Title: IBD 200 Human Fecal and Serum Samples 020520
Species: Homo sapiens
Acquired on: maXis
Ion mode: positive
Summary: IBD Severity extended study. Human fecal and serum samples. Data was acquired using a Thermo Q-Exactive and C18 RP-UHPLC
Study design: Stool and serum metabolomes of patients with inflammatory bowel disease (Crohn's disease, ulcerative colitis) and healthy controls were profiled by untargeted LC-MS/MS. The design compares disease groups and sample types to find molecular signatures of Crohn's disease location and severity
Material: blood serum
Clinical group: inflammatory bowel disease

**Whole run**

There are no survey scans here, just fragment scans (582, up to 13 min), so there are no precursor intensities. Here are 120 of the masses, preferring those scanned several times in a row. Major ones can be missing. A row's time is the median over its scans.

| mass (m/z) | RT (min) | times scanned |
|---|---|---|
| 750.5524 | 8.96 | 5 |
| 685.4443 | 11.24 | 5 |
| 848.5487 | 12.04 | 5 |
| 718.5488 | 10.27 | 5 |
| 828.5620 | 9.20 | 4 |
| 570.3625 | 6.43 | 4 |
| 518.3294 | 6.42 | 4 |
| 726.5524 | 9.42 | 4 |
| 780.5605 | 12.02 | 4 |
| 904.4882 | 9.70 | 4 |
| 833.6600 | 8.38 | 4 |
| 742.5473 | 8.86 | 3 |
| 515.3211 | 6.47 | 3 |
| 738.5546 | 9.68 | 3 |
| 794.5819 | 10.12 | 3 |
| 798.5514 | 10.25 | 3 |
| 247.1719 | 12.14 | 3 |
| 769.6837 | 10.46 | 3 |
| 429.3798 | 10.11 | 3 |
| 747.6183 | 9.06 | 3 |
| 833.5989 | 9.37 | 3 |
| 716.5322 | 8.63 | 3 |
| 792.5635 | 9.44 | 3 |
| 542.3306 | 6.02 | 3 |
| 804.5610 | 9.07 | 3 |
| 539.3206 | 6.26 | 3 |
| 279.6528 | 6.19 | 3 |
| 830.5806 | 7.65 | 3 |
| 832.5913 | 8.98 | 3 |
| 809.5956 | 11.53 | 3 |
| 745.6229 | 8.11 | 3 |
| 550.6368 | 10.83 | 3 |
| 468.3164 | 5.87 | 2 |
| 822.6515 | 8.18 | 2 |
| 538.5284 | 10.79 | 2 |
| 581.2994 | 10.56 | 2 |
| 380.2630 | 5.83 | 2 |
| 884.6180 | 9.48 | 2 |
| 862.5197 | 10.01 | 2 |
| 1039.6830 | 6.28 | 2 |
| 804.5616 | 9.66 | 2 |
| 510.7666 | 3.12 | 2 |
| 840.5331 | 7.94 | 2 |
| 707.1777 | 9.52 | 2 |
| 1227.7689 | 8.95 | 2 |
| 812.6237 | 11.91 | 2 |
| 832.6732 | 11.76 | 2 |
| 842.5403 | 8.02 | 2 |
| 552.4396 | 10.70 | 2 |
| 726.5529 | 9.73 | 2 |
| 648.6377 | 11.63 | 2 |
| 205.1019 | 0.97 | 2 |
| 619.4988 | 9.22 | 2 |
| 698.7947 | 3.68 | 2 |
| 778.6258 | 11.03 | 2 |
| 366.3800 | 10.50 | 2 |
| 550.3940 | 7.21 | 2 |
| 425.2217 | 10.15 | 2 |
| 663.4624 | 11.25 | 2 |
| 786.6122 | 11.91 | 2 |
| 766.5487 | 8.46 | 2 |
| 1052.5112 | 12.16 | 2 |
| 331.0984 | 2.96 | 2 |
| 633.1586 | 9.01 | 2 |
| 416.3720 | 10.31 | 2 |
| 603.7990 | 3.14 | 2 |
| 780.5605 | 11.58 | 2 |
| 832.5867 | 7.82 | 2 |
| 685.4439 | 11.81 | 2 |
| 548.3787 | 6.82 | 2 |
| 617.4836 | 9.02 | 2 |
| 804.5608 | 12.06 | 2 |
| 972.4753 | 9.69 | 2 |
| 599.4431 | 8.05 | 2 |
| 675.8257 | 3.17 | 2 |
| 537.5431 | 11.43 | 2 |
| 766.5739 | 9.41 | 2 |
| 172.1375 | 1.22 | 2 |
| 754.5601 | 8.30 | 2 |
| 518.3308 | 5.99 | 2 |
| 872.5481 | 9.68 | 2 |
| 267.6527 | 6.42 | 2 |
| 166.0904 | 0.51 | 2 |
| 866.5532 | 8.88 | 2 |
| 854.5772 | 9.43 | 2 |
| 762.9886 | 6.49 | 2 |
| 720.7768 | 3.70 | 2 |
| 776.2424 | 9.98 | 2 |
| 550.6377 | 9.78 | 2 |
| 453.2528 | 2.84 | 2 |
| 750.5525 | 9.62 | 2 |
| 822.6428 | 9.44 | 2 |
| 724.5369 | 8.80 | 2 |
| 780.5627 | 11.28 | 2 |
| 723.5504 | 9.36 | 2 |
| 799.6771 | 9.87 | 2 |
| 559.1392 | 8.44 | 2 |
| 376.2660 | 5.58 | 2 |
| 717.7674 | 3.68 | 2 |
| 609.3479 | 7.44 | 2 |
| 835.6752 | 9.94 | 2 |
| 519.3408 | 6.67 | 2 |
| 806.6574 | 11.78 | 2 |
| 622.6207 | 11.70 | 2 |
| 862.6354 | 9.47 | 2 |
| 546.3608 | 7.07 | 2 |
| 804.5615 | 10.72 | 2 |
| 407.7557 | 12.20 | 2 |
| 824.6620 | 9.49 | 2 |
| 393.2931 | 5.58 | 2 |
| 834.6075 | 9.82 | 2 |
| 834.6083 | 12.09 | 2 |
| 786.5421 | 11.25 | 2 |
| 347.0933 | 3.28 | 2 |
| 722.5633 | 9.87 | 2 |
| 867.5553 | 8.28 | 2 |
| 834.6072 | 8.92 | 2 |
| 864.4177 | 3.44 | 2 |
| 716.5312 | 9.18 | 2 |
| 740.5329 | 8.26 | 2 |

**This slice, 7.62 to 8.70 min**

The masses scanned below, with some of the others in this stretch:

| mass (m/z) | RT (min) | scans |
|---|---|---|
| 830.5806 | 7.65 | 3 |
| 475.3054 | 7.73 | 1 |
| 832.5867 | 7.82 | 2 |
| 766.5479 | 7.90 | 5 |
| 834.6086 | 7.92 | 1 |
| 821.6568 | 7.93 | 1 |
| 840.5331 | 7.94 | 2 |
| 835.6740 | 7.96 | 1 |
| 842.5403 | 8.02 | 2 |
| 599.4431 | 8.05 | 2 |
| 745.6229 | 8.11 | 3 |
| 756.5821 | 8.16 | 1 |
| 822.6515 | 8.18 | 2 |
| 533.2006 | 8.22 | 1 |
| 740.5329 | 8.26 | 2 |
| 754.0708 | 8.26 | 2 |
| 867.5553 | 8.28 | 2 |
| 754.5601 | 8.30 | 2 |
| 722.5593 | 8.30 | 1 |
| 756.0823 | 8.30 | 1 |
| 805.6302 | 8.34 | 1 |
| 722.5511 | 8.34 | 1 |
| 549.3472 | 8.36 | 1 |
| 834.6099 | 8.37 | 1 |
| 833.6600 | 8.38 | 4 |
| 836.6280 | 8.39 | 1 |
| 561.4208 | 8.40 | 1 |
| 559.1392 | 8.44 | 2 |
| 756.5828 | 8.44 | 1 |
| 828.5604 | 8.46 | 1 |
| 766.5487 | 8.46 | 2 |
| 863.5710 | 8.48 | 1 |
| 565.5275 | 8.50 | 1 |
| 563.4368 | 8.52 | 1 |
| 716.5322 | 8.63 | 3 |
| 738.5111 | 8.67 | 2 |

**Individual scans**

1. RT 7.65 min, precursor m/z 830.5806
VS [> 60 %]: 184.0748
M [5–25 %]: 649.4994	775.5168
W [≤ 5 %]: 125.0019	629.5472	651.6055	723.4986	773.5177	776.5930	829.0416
Tentative composition C45H85NO10P+.

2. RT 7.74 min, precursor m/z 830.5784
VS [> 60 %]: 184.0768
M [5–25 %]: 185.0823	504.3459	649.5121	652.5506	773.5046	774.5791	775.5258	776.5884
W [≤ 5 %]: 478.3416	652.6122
Tentative composition C48H81NO8P+. A better scan would help confirm this.
Peaks: 184.0768 C12H10NO+; 773.5046 C45H74O8P+ (loss of C3H7N); 775.5258 C45H76O8P+ (loss of C3H5N)

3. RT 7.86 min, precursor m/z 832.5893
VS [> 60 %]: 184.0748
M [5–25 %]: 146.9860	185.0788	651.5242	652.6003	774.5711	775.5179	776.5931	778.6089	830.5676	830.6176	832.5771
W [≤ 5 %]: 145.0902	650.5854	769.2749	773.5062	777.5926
Tentative composition C48H83NO8P+. A better scan would help confirm this.
Peaks: 773.5062 C45H74O8P+ (loss of C3H9N); 774.5711 C46H81NO6P+ (loss of C2H2O2); 776.5931 C46H83NO6P+ (loss of C2O2); 832.5771 C48H83NO8P+ precursor

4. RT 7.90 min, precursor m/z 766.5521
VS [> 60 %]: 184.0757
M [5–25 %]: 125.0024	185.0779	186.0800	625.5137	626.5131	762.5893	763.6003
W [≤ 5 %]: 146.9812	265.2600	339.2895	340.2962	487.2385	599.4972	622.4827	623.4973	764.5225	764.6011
C40H81NO10P+; most likely C40H80NO10P as [M+H]+. No structure assigned. Class: Glycerophospholipids.
Peaks: 184.0757 C12H10NO+; 623.4973 C34H72O7P+; 625.5137 C34H74O7P+; 626.5131 C33H73NO7P+

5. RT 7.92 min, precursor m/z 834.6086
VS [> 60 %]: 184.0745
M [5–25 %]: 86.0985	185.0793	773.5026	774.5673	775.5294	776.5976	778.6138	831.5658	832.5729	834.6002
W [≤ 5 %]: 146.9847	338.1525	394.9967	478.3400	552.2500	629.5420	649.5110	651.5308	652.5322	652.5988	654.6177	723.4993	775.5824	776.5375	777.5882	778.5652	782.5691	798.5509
Probably PC 40:6, C48H84NO8P, as [M+H]+.
Peaks: 146.9847 C4H4O4P+; 775.5294 C45H76O8P+ (loss of C3H9N); 834.6002 C48H85NO8P+ precursor

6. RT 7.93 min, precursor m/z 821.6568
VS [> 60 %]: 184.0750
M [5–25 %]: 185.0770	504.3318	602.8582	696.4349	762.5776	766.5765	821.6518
C48H90N2O6P+; most likely C48H89N2O6P as [M+H]+. No structure assigned.
Peaks: 762.5776 C45H81NO6P+ (loss of C3H9N); 821.6518 C48H90N2O6P+ precursor

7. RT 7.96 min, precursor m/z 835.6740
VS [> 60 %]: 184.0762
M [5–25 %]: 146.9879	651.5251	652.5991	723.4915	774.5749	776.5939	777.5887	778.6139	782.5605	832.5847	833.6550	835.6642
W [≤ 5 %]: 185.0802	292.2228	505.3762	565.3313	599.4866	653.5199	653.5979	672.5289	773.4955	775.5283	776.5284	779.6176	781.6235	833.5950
A weak lead: SM 44:5;O2, C49H91N2O6P, [M+H]+. A better scan would help confirm this.
Peaks: 184.0762 C12H10NO+; 776.5939 C46H83NO6P+ (loss of C3H9N); 777.5887 C45H82N2O6P+ (loss of C4H10); 778.6139 C46H85NO6P+ (loss of C3H7N); 835.6642 C49H92N2O6P+ precursor

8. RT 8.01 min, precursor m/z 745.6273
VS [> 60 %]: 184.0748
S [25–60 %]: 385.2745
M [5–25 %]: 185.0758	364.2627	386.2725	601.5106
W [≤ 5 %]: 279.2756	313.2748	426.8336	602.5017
[M+H]+ of SM 37:1;O2, C42H85N2O6P.

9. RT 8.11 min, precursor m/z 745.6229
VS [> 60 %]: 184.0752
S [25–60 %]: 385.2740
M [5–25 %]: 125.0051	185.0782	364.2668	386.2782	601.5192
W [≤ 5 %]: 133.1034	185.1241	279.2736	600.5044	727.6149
[M+H]+ of SM 37:1;O2, C42H85N2O6P.

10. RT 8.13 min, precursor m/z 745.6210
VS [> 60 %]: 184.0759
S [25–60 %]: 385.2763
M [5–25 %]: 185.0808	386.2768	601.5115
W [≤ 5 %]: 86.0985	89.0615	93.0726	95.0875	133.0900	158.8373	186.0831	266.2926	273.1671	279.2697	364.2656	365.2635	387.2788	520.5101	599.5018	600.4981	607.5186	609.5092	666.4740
Probably SM 37:1;O2, C42H85N2O6P, as [M+H]+.
Peaks: 184.0759 C12H10NO+; 607.5186 C33H72N2O5P+

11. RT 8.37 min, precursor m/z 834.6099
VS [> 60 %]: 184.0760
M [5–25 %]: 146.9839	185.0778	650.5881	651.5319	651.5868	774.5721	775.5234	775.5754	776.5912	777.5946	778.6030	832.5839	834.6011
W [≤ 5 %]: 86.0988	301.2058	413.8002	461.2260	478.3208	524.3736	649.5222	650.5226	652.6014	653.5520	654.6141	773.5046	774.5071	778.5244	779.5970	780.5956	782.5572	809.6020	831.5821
A weak lead: PC 40:6, C48H84NO8P, [M+H]+. A better scan would help confirm this.
Peaks: 146.9839 C4H4O4P+; 184.0760 C12H10NO+; 774.5721 C46H81NO6P+ (loss of C2H4O2); 775.5234 C45H76O8P+ (loss of C3H9N); 776.5912 C46H83NO6P+ (loss of C2H2O2); 778.6030 C46H85NO6P+ (loss of C2O2); 834.6011 C48H85NO8P+ precursor

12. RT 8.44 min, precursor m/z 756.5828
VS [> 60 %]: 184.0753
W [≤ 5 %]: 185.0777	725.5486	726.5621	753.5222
C43H83NO7P+; most likely C43H82NO7P as [M+H]+. No structure assigned.

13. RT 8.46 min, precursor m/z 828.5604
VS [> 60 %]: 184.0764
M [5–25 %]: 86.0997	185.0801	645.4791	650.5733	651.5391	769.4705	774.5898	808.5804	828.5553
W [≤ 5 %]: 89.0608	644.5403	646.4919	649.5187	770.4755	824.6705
C48H79NO8P+; most likely C48H78NO8P as [M+H]+. No structure assigned.
Peaks: 184.0764 C12H10NO+; 828.5553 C48H79NO8P+ precursor

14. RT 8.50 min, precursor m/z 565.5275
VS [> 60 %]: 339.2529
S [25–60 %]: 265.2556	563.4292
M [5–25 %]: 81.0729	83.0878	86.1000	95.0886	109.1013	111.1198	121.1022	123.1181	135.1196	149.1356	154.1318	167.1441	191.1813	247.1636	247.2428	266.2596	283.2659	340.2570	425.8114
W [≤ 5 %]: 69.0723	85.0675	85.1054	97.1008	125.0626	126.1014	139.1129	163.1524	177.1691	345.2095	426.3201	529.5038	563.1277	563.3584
Tentative composition C36H69O4+.
Peaks: 97.1008 C7H13+; 109.1013 C8H13+; 121.1022 C9H13+; 123.1181 C9H15+; 139.1129 C9H15O+; 167.1441 C11H19O+; 191.1813 C14H23+; 247.2428 C18H31+; 283.2659 C18H35O2+; 339.2529 C20H35O4+

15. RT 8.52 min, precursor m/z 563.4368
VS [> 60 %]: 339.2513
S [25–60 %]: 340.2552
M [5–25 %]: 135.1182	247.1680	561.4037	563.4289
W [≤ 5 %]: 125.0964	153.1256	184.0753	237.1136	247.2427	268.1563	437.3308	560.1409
Tentative composition C32H60NaO6+.
Peaks: 135.1182 C10H15+; 563.4289 C32H60NaO6+ precursor

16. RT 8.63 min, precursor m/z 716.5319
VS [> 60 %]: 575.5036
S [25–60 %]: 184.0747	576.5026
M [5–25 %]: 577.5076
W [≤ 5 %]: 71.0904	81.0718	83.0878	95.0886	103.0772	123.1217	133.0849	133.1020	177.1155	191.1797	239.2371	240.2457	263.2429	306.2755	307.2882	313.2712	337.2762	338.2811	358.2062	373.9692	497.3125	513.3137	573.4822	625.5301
Ion formula C39H75NO8P+; adduct and structure open.
Peaks: 575.5036 C37H67O4+

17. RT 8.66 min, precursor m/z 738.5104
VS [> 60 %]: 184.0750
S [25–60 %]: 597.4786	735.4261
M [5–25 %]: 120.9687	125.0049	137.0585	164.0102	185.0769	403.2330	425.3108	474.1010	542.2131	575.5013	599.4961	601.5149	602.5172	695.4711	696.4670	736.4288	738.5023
Ion formula C39H74NNaO8P+; adduct and structure open. This ion alone may not settle the call.
Peaks: 120.9687 C2H2O4P+; 738.5023 C39H74NNaO8P+ precursor

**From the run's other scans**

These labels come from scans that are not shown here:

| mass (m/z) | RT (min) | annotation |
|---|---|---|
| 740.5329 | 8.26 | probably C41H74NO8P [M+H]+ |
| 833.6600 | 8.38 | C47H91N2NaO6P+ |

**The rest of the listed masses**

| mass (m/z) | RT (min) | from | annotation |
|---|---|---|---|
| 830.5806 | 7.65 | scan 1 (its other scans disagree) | tentatively C45H85NO10P+ |
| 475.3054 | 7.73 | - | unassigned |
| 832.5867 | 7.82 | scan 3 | tentatively C48H83NO8P+ |
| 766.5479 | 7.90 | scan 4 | probably C40H80NO10P [M+H]+ |
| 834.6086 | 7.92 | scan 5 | likely PC 40:6, C48H84NO8P [M+H]+ |
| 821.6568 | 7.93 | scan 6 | probably C48H89N2O6P [M+H]+ |
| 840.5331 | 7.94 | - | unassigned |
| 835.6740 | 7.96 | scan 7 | tentatively SM 44:5;O2, C49H91N2O6P [M+H]+ |
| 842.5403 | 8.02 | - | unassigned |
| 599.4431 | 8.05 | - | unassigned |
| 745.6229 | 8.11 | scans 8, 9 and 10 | SM 37:1;O2, C42H85N2O6P [M+H]+ |
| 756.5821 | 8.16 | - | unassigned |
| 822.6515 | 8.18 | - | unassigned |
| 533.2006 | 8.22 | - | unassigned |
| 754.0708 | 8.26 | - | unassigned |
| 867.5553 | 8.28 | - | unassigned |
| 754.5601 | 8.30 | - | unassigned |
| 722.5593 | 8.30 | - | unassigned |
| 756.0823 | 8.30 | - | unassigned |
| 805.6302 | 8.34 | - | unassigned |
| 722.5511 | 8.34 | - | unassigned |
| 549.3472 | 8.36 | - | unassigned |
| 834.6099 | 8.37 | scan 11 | tentatively PC 40:6, C48H84NO8P [M+H]+ |
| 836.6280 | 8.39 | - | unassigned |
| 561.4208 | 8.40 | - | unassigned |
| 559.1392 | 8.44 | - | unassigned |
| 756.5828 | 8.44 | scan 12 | probably C43H82NO7P [M+H]+ |
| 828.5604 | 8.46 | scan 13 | probably C48H78NO8P [M+H]+ |
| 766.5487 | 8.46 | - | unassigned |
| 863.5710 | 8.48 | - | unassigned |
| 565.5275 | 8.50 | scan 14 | tentatively C36H69O4+ |
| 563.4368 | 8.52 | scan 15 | tentatively C32H60NaO6+ |
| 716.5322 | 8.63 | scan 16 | C39H75NO8P+ |
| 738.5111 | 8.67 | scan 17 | probably C39H74NNaO8P+ |